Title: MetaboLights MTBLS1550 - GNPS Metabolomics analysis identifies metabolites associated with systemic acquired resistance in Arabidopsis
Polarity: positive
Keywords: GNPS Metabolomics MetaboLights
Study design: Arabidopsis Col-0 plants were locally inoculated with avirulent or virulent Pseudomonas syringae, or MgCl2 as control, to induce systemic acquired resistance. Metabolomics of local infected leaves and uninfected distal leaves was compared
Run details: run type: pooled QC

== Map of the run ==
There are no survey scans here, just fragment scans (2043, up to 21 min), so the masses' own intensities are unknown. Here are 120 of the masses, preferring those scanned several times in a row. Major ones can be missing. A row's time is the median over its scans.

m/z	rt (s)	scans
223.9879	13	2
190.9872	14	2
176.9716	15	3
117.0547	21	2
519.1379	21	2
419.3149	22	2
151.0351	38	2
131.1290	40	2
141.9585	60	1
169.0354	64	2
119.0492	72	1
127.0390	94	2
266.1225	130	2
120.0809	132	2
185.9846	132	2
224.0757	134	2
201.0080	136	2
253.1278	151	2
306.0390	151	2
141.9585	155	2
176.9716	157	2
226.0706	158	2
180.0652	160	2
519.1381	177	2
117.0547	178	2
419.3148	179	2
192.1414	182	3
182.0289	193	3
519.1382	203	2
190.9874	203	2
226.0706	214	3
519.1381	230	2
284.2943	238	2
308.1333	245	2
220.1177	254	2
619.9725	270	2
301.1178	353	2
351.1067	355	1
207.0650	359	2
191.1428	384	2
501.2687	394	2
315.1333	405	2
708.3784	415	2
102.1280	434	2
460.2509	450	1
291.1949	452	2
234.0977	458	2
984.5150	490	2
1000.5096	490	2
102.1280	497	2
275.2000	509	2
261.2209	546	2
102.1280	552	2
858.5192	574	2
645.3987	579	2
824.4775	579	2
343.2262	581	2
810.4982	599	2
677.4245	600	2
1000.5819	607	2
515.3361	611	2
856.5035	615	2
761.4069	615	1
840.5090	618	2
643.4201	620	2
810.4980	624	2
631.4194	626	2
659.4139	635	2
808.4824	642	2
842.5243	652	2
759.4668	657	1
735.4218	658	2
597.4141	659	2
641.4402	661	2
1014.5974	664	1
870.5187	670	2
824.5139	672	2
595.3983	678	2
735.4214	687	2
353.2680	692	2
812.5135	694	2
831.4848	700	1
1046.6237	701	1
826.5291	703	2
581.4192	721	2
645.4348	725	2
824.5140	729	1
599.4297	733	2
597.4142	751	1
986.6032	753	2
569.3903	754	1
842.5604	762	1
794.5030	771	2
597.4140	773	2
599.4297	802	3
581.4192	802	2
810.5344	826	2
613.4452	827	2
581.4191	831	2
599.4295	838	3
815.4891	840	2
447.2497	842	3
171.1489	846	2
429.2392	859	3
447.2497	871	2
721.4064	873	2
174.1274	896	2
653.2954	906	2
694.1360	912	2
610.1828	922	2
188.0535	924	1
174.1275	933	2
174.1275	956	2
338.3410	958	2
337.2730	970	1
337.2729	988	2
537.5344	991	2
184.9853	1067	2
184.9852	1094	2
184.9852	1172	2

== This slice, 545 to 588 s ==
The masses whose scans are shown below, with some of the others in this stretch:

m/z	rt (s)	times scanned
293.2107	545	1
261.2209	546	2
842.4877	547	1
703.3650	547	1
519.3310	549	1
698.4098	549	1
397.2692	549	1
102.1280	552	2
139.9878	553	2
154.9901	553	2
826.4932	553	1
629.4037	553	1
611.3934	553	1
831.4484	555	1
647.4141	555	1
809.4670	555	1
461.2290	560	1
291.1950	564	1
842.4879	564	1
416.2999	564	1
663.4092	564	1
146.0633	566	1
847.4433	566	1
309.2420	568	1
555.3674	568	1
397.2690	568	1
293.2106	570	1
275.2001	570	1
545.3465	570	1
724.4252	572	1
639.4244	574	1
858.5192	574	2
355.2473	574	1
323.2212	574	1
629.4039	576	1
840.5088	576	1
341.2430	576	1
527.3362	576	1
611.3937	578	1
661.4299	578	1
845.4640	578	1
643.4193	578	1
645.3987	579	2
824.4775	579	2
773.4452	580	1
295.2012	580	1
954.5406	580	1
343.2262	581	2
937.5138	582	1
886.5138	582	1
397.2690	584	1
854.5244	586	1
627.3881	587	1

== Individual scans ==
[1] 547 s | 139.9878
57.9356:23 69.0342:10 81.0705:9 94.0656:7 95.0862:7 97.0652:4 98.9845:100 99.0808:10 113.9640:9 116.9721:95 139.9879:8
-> Formula: undetermined. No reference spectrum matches.

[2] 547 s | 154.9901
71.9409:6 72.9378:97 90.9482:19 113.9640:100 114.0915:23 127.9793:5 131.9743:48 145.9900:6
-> Reads as inorganic or metal-containing ion.

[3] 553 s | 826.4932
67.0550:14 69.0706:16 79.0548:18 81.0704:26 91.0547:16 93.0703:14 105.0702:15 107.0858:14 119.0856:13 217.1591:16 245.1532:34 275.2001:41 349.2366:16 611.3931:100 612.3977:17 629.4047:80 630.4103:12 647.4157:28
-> C43H72NO14+; most likely C43H68O14 as [M+NH4]+. No structure assigned.
Peaks: 67.0550 C5H7+; 69.0706 C5H9+; 79.0548 C6H7+; 81.0704 C6H9+; 91.0547 C7H7+; 93.0703 C7H9+; 105.0702 C8H9+; 107.0858 C8H11+; 119.0856 C9H11+; 217.1591 C15H21O+; 245.1532 C16H21O2+; 275.2001 C18H27O2+; 629.4047 C37H57O8+; 647.4157 C37H59O9+

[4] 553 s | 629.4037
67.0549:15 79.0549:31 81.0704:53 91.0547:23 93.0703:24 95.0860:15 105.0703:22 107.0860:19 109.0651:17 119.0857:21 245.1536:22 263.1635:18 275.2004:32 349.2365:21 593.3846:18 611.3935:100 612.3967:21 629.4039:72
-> The ion is C37H57O8+.
Peaks: 67.0549 C5H7+; 79.0549 C6H7+; 81.0704 C6H9+; 91.0547 C7H7+; 93.0703 C7H9+; 95.0860 C7H11+; 105.0703 C8H9+; 107.0860 C8H11+; 109.0651 C7H9O+; 119.0857 C9H11+; 245.1536 C16H21O2+; 275.2004 C18H27O2+; 593.3846 C37H53O6+; 611.3935 C37H55O7+; 629.4039 precursor

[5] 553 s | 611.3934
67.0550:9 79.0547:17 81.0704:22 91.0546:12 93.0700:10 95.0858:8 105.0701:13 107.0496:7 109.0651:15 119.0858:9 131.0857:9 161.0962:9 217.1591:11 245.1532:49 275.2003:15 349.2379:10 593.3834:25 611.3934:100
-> Tentative composition C37H55O7+.
Peaks: 67.0550 C5H7+; 79.0547 C6H7+; 81.0704 C6H9+; 91.0546 C7H7+; 93.0700 C7H9+; 95.0858 C7H11+; 105.0701 C8H9+; 107.0496 C7H7O+; 109.0651 C7H9O+; 119.0858 C9H11+; 131.0857 C10H11+; 161.0962 C11H13O+; 217.1591 C15H21O+; 245.1532 C16H21O2+; 275.2003 C18H27O2+; 349.2379 C21H33O4+; 593.3834 C37H53O6+; 611.3934 precursor

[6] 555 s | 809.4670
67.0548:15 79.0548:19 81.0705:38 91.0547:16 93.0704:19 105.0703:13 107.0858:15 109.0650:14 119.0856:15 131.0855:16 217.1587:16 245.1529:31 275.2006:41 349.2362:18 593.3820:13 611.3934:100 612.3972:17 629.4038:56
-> Appears at about the same time as scan 3, and the two masses fit one molecule, C43H68O14, as [M+NH4]+ there and [M+H]+ here. That would make the ion C43H69O14+.
Peaks: 67.0548 C5H7+; 79.0548 C6H7+; 81.0705 C6H9+; 91.0547 C7H7+; 93.0704 C7H9+; 105.0703 C8H9+; 107.0858 C8H11+; 109.0650 C7H9O+; 119.0856 C9H11+; 131.0855 C10H11+; 217.1587 C15H21O+; 275.2006 C18H27O2+; 611.3934 C37H55O7+; 629.4038 C37H57O8+

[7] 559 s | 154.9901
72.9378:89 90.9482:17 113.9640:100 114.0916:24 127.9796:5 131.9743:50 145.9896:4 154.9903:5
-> Reads as inorganic or metal-containing ion.

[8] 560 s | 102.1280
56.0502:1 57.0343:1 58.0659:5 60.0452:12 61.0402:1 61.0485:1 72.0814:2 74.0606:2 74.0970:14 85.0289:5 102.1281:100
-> Likely Triethylamine, CCN(CC)CC (C6H15N, [M+H]+).
Peaks: 58.0659 C3H8N+; 72.0814 C4H10N+; 74.0970 C4H12N+; 102.1281 precursor
Ranked candidates for C6H15N [M+H]+: 81% Triethylamine, CCN(CC)CC; 19% something else

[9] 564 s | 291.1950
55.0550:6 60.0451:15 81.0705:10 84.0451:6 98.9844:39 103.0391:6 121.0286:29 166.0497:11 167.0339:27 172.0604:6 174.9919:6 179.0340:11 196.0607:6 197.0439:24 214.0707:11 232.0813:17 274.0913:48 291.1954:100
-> Tentative composition C18H27O3+. Some main peaks are unassigned, so the spectrum may be mixed.

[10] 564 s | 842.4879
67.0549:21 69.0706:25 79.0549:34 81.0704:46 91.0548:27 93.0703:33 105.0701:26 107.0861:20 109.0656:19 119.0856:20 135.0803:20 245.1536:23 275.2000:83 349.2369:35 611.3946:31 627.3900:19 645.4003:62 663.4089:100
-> Tentative composition C43H72NO15+.
Peaks: 67.0549 C5H7+; 69.0706 C5H9+; 79.0549 C6H7+; 81.0704 C6H9+; 91.0548 C7H7+; 93.0703 C7H9+; 105.0701 C8H9+; 107.0861 C8H11+; 109.0656 C7H9O+; 119.0856 C9H11+; 135.0803 C9H11O+; 245.1536 C16H21O2+; 349.2369 C21H33O4+; 645.4003 C37H57O9+

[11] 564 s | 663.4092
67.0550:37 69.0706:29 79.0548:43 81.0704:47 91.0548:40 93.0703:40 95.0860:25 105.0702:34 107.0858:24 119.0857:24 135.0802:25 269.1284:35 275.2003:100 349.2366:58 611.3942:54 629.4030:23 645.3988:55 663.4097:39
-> The ion is C37H59O10+.
Peaks: 67.0550 C5H7+; 69.0706 C5H9+; 79.0548 C6H7+; 81.0704 C6H9+; 91.0548 C7H7+; 93.0703 C7H9+; 95.0860 C7H11+; 105.0702 C8H9+; 107.0858 C8H11+; 119.0857 C9H11+; 135.0802 C9H11O+; 275.2003 C18H27O2+; 645.3988 C37H57O9+; 663.4097 precursor

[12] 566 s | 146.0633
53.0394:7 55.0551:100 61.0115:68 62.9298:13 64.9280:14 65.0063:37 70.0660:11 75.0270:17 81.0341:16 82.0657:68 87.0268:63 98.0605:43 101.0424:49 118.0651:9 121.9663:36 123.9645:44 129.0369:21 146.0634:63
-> Tentatively 5-methylsulfinylpentyl nitrile, C[S+]([O-])CCCCC#N (C6H11NOS, [M+H]+).
Peaks: 53.0394 C4H5+; 55.0551 C4H7+; 61.0115 C2H5S+; 65.0063 CH5OS+; 70.0660 C4H8N+; 75.0270 C3H7S+; 81.0341 C5H5O+; 82.0657 C5H8N+; 87.0268 C4H7S+; 98.0605 C5H8NO+; 101.0424 C5H9S+; 129.0369 C6H9OS+; 146.0634 precursor
Ranked candidates for C6H11NOS [M+H]+: 64% 5-methylsulfinylpentyl nitrile, C[S+]([O-])CCCCC#N; 36% something else

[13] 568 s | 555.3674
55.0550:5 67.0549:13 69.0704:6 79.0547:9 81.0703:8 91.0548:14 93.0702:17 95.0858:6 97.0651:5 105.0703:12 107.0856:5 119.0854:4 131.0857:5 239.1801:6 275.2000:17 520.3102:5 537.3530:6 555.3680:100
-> The ion is C34H51O6+.
Peaks: 55.0550 C4H7+; 67.0549 C5H7+; 69.0704 C5H9+; 79.0547 C6H7+; 81.0703 C6H9+; 91.0548 C7H7+; 93.0702 C7H9+; 95.0858 C7H11+; 97.0651 C6H9O+; 105.0703 C8H9+; 107.0856 C8H11+; 119.0854 C9H11+; 131.0857 C10H11+; 239.1801 C18H23+; 275.2000 C18H27O2+; 555.3680 precursor

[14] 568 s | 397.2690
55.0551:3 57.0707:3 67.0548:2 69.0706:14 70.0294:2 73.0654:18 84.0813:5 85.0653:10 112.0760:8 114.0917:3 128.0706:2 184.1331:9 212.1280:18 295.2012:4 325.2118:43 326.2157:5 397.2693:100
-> Tentative composition C21H37N2O5+.
Peaks: 55.0551 C4H7+; 57.0707 C4H9+; 67.0548 C5H7+; 69.0706 C5H9+; 70.0294 C3H4NO+; 73.0654 C4H9O+; 84.0813 C5H10N+; 85.0653 C5H9O+; 112.0760 C6H10NO+; 114.0917 C6H12NO+; 128.0706 C6H10NO2+; 184.1331 C10H18NO2+; 212.1280 C11H18NO3+; 295.2012 C16H27N2O3+; 325.2118 C17H29N2O4+; 397.2693 precursor

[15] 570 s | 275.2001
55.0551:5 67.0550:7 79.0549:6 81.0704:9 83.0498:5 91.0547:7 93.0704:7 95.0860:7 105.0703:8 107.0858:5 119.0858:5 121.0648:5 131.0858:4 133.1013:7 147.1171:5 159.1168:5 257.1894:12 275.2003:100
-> The ion is C18H27O2+.
Peaks: 55.0551 C4H7+; 67.0550 C5H7+; 79.0549 C6H7+; 81.0704 C6H9+; 83.0498 C5H7O+; 91.0547 C7H7+; 93.0704 C7H9+; 95.0860 C7H11+; 105.0703 C8H9+; 107.0858 C8H11+; 119.0858 C9H11+; 121.0648 C8H9O+; 131.0858 C10H11+; 133.1013 C10H13+; 147.1171 C11H15+; 159.1168 C12H15+; 275.2003 precursor

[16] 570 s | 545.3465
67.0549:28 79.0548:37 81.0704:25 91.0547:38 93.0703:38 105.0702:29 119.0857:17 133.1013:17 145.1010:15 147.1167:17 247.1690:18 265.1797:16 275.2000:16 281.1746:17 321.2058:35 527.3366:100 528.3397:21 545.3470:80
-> The ion is C32H49O7+.
Peaks: 67.0549 C5H7+; 79.0548 C6H7+; 81.0704 C6H9+; 91.0547 C7H7+; 93.0703 C7H9+; 105.0702 C8H9+; 119.0857 C9H11+; 133.1013 C10H13+; 145.1010 C11H13+; 147.1167 C11H15+; 247.1690 C16H23O2+; 265.1797 C16H25O3+; 281.1746 C16H25O4+; 321.2058 C19H29O4+; 527.3366 C32H47O6+; 545.3470 precursor

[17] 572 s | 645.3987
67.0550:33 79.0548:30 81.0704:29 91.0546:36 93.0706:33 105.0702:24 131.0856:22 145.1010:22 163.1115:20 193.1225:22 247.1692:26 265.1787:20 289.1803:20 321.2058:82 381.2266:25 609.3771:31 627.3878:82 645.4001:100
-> Tentative composition C37H57O9+.
Peaks: 67.0550 C5H7+; 79.0548 C6H7+; 81.0704 C6H9+; 91.0546 C7H7+; 93.0706 C7H9+; 105.0702 C8H9+; 131.0856 C10H11+; 145.1010 C11H13+; 163.1115 C11H15O+; 193.1225 C12H17O2+; 247.1692 C16H23O2+; 289.1803 C18H25O3+; 321.2058 C19H29O4+; 381.2266 C21H33O6+; 645.4001 precursor

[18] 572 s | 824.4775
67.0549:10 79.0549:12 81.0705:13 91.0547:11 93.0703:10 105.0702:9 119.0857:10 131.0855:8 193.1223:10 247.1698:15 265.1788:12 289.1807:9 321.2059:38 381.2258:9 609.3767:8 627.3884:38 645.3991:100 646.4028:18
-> Tentative composition C43H70NO14+.
Peaks: 67.0549 C5H7+; 79.0549 C6H7+; 81.0705 C6H9+; 91.0547 C7H7+; 93.0703 C7H9+; 105.0702 C8H9+; 119.0857 C9H11+; 131.0855 C10H11+; 193.1223 C12H17O2+; 247.1698 C16H23O2+; 289.1807 C18H25O3+; 321.2059 C19H29O4+; 627.3884 C37H55O8+; 645.3991 C37H57O9+

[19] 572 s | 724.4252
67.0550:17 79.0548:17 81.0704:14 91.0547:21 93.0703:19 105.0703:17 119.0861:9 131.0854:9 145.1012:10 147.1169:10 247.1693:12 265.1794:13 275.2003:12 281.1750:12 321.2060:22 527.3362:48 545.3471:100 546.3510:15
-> C38H62NO12+; most likely C38H58O12 as [M+NH4]+. No structure assigned.
Peaks: 67.0550 C5H7+; 79.0548 C6H7+; 81.0704 C6H9+; 91.0547 C7H7+; 93.0703 C7H9+; 105.0703 C8H9+; 119.0861 C9H11+; 131.0854 C10H11+; 145.1012 C11H13+; 147.1169 C11H15+; 247.1693 C16H23O2+; 265.1794 C16H25O3+; 275.2003 C18H27O2+; 281.1750 C16H25O4+; 321.2060 C19H29O4+; 527.3362 C32H47O6+; 545.3471 C32H49O7+

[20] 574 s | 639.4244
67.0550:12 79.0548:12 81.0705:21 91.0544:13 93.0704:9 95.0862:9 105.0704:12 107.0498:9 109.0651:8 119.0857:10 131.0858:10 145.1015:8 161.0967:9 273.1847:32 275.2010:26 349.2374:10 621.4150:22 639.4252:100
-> Tentative composition C39H59O7+.
Peaks: 67.0550 C5H7+; 79.0548 C6H7+; 81.0705 C6H9+; 91.0544 C7H7+; 93.0704 C7H9+; 95.0862 C7H11+; 105.0704 C8H9+; 107.0498 C7H7O+; 109.0651 C7H9O+; 119.0857 C9H11+; 131.0858 C10H11+; 145.1015 C11H13+; 161.0967 C11H13O+; 273.1847 C18H25O2+; 275.2010 C18H27O2+; 349.2374 C21H33O4+; 621.4150 C39H57O6+; 639.4252 precursor

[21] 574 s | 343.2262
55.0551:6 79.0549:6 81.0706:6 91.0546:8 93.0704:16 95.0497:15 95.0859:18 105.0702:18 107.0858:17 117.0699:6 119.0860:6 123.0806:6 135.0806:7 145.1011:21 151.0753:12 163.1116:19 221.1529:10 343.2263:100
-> The ion is C22H31O3+.
Peaks: 55.0551 C4H7+; 79.0549 C6H7+; 81.0706 C6H9+; 91.0546 C7H7+; 93.0704 C7H9+; 95.0497 C6H7O+; 95.0859 C7H11+; 105.0702 C8H9+; 107.0858 C8H11+; 117.0699 C9H9+; 119.0860 C9H11+; 123.0806 C8H11O+; 135.0806 C9H11O+; 145.1011 C11H13+; 151.0753 C9H11O2+; 163.1116 C11H15O+; 343.2263 precursor

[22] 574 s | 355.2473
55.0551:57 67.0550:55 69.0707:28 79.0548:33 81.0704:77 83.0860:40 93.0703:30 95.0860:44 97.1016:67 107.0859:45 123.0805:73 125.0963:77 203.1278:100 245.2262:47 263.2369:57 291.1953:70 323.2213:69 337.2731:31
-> C20H35O5+; most likely C20H34O5 as [M+H]+. No structure assigned.
Peaks: 55.0551 C4H7+; 67.0550 C5H7+; 69.0707 C5H9+; 79.0548 C6H7+; 81.0704 C6H9+; 83.0860 C6H11+; 93.0703 C7H9+; 95.0860 C7H11+; 97.1016 C7H13+; 107.0859 C8H11+; 123.0805 C8H11O+; 125.0963 C8H13O+; 203.1278 C10H19O4+; 245.2262 C18H29+; 263.2369 C18H31O+; 291.1953 C18H27O3+; 323.2213 C19H31O4+

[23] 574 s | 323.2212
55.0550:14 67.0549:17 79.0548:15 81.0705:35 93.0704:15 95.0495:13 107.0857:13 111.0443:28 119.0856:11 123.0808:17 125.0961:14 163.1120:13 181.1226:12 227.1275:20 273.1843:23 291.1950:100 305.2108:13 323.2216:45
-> The ion is C19H31O4+.
Peaks: 55.0550 C4H7+; 67.0549 C5H7+; 79.0548 C6H7+; 81.0705 C6H9+; 93.0704 C7H9+; 95.0495 C6H7O+; 107.0857 C8H11+; 111.0443 C6H7O2+; 119.0856 C9H11+; 123.0808 C8H11O+; 125.0961 C8H13O+; 163.1120 C11H15O+; 181.1226 C11H17O2+; 227.1275 C12H19O4+; 291.1950 C18H27O3+; 305.2108 C19H29O3+; 323.2216 precursor

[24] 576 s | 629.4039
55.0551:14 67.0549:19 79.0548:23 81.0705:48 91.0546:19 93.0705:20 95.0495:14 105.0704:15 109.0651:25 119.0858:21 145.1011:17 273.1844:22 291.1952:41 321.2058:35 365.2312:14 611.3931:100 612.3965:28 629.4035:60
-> Tentative composition C37H57O8+.
Peaks: 55.0551 C4H7+; 67.0549 C5H7+; 79.0548 C6H7+; 81.0705 C6H9+; 91.0546 C7H7+; 93.0705 C7H9+; 95.0495 C6H7O+; 105.0704 C8H9+; 109.0651 C7H9O+; 119.0858 C9H11+; 145.1011 C11H13+; 291.1952 C18H27O3+; 321.2058 C19H29O4+; 611.3931 C37H55O7+; 629.4035 precursor

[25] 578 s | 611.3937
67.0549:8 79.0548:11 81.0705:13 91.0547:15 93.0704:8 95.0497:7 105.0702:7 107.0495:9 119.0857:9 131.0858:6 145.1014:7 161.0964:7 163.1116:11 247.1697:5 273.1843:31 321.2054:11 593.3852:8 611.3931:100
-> Tentative composition C37H55O7+.
Peaks: 67.0549 C5H7+; 79.0548 C6H7+; 81.0705 C6H9+; 91.0547 C7H7+; 93.0704 C7H9+; 95.0497 C6H7O+; 105.0702 C8H9+; 107.0495 C7H7O+; 119.0857 C9H11+; 131.0858 C10H11+; 145.1014 C11H13+; 161.0964 C11H13O+; 163.1116 C11H15O+; 247.1697 C16H23O2+; 593.3852 C37H53O6+; 611.3931 precursor

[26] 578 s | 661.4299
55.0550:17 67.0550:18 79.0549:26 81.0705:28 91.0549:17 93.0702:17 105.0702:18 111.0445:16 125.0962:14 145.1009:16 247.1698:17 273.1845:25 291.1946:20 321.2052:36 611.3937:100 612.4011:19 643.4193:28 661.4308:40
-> Tentative composition C38H61O9+.
Peaks: 55.0550 C4H7+; 67.0550 C5H7+; 79.0549 C6H7+; 81.0705 C6H9+; 91.0549 C7H7+; 93.0702 C7H9+; 105.0702 C8H9+; 111.0445 C6H7O2+; 125.0962 C8H13O+; 145.1009 C11H13+; 247.1698 C16H23O2+; 273.1845 C18H25O2+; 611.3937 C37H55O7+; 612.4011 C37H56O7+•; 643.4193 C38H59O8+; 661.4308 precursor

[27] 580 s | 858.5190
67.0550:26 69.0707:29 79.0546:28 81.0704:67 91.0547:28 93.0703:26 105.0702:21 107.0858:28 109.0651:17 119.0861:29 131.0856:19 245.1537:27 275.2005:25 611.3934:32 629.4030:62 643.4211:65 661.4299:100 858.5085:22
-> Tentative composition C44H76NO15+. Another ion of the same compound would help confirm this.
Peaks: 67.0550 C5H7+; 69.0707 C5H9+; 79.0546 C6H7+; 81.0704 C6H9+; 91.0547 C7H7+; 93.0703 C7H9+; 105.0702 C8H9+; 107.0858 C8H11+; 109.0651 C7H9O+; 119.0861 C9H11+; 131.0856 C10H11+; 245.1537 C16H21O2+; 275.2005 C18H27O2+; 661.4299 C38H61O9+

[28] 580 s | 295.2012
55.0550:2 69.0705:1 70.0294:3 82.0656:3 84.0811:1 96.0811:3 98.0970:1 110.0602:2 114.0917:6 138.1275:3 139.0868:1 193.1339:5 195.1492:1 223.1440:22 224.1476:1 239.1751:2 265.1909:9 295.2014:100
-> C16H27N2O3+; most likely C16H26N2O3 as [M+H]+. No structure assigned.
Peaks: 55.0550 C4H7+; 69.0705 C5H9+; 70.0294 C3H4NO+; 82.0656 C5H8N+; 84.0811 C5H10N+; 96.0811 C6H10N+; 98.0970 C6H12N+; 110.0602 C6H8NO+; 114.0917 C6H12NO+; 138.1275 C9H16N+; 139.0868 C7H11N2O+; 193.1339 C11H17N2O+; 195.1492 C11H19N2O+; 223.1440 C12H19N2O2+; 239.1751 C13H23N2O2+; 265.1909 C15H25N2O2+; 295.2014 precursor

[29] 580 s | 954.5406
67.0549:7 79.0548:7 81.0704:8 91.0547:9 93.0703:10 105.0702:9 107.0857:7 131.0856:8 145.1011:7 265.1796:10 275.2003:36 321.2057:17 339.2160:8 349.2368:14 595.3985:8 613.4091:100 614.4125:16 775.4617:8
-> C49H80NO17+; most likely C49H76O17 as [M+NH4]+. No structure assigned.
Peaks: 67.0549 C5H7+; 79.0548 C6H7+; 81.0704 C6H9+; 91.0547 C7H7+; 93.0703 C7H9+; 105.0702 C8H9+; 107.0857 C8H11+; 131.0856 C10H11+; 145.1011 C11H13+; 265.1796 C16H25O3+; 275.2003 C18H27O2+; 321.2057 C19H29O4+; 339.2160 C19H31O5+; 349.2368 C21H33O4+; 595.3985 C37H55O6+; 613.4091 C37H57O7+; 775.4617 C43H67O12+
Ranked candidates for C49H76O17 [M+NH4]+: 44% arabidopside C, CCC=CCC1C(=O)C=CC1CCCCCCCC(=O)OCC(COC1OC(COC2OC(CO)C(O)C(O)C2O)C(O)C(O)C1O)OC(=O)CCCCCC1C=CC(=O)C1CC=CCC; 15% CCC=CCC1C(=O)C=CC1CCCCCCCC(=O)OC(COC(=O)CCCCCC1C=CC(=O)C1CC=CCC)COC1OC(COC2OC(CO)C(O)C(O)C2O)C(O)C(O)C1O; 41% something else

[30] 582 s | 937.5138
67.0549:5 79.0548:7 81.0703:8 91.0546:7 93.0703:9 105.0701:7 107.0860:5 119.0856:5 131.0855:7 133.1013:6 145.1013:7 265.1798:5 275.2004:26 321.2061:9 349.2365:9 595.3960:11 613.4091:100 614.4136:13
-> Comes out with scan 29, and together they fit one molecule, C49H76O17, as [M+NH4]+ there and [M+H]+ here. [M+H]+ of C49H76O17; a weak lead is arabidopside C, CCC=CCC1C(=O)C=CC1CCCCCCCC(=O)OCC(COC1OC(COC2OC(CO)C(O)C(O)C2O)C(O)C(O)C1O)OC(=O)CCCCCC1C=CC(=O)C1CC=CCC or something close to it.
Peaks: 67.0549 C5H7+; 79.0548 C6H7+; 81.0703 C6H9+; 91.0546 C7H7+; 93.0703 C7H9+; 105.0701 C8H9+; 107.0860 C8H11+; 119.0856 C9H11+; 131.0855 C10H11+; 133.1013 C10H13+; 145.1013 C11H13+; 265.1798 C16H25O3+; 275.2004 C18H27O2+; 321.2061 C19H29O4+; 613.4091 C37H57O7+
Ranked candidates for C49H76O17 [M+H]+: 33% arabidopside C, CCC=CCC1C(=O)C=CC1CCCCCCCC(=O)OCC(COC1OC(COC2OC(CO)C(O)C(O)C2O)C(O)C(O)C1O)OC(=O)CCCCCC1C=CC(=O)C1CC=CCC; 10% CCC=CCC1C(=O)C=CC1CCCCCCCC(=O)OC(COC(=O)CCCCCC1C=CC(=O)C1CC=CCC)COC1OC(COC2OC(CO)C(O)C(O)C2O)C(O)C(O)C1O; 57% something else

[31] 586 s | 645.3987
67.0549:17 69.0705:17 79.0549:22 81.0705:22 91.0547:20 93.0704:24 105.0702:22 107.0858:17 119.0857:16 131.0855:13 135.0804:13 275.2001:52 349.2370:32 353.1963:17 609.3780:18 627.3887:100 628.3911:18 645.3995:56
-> The ion is C37H57O9+.
Peaks: 67.0549 C5H7+; 69.0705 C5H9+; 79.0549 C6H7+; 81.0705 C6H9+; 91.0547 C7H7+; 93.0704 C7H9+; 105.0702 C8H9+; 107.0858 C8H11+; 119.0857 C9H11+; 131.0855 C10H11+; 135.0804 C9H11O+; 275.2001 C18H27O2+; 349.2370 C21H33O4+; 353.1963 C19H29O6+; 609.3780 C37H53O7+; 627.3887 C37H55O8+; 645.3995 precursor

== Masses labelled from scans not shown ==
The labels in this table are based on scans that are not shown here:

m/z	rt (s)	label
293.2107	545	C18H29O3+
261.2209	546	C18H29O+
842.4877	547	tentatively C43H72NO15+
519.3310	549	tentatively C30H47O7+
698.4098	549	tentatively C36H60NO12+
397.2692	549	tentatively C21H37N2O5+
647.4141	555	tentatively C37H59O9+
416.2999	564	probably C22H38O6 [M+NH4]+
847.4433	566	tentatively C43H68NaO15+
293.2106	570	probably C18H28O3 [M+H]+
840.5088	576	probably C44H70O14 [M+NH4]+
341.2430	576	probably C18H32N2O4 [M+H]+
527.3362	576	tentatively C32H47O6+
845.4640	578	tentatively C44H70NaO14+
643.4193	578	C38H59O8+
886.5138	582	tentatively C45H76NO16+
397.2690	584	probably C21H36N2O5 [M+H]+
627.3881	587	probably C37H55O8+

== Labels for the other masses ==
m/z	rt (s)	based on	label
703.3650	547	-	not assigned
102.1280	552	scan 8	likely Triethylamine, C6H15N [M+H]+, usually a lab contaminant
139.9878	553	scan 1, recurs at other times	not assigned (perhaps background, or a peak's tail)
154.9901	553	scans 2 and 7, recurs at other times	probably an inorganic or metal-containing ion (perhaps background, or a peak's tail)
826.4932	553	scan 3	probably C43H68O14 [M+NH4]+
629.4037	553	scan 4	C37H57O8+
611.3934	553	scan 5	tentatively C37H55O7+
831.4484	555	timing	probably [M+Na]+ of the molecule that gives 826.4932 (C43H68O14)
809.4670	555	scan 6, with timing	probably [M+H]+ of the molecule that gives 826.4932 (C43H68O14)
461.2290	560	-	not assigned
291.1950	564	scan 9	tentatively C18H27O3+ (the spectrum may be mixed)
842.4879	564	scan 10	tentatively C43H72NO15+
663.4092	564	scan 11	C37H59O10+
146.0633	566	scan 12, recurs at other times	tentatively 5-methylsulfinylpentyl nitrile, C6H11NOS [M+H]+ (perhaps background, or a peak's tail)
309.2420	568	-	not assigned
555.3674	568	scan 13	C34H51O6+
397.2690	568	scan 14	tentatively C21H37N2O5+
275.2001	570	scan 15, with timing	probably [M+H-H2O]+ of the molecule that gives 293.2106 (C18H28O3)
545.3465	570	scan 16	C32H49O7+
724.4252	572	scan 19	probably C38H58O12 [M+NH4]+
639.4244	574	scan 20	tentatively C39H59O7+
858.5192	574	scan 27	tentatively C44H76NO15+
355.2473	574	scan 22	probably C20H34O5 [M+H]+
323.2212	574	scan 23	C19H31O4+
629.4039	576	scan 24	tentatively C37H57O8+
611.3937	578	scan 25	tentatively C37H55O7+
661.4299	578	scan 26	tentatively C38H61O9+
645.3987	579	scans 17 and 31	tentatively C37H57O9+
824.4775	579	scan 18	tentatively C43H70NO14+
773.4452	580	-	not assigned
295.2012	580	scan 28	probably C16H26N2O3 [M+H]+
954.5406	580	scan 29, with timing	probably [M+NH4]+ of the molecule that gives 937.5138 (tentatively arabidopside C or an isomer)
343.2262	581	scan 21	C22H31O3+
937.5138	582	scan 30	tentatively arabidopside C or an isomer, C49H76O17 [M+H]+
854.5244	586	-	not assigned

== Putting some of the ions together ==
- At 553 s, 3 masses probably come from one molecule, C43H68O14: 826.4932 [M+NH4]+, 809.4670 [M+H]+ and 831.4484 [M+Na]+.
- At 570 s, 2 masses probably come from one molecule, C18H28O3: 293.2106 [M+H]+ and 275.2001 [M+H-H2O]+.
- At 582 s, 2 masses probably come from one molecule, tentatively arabidopside C or an isomer (C49H76O17): 937.5138 [M+H]+ and 954.5406 [M+NH4]+.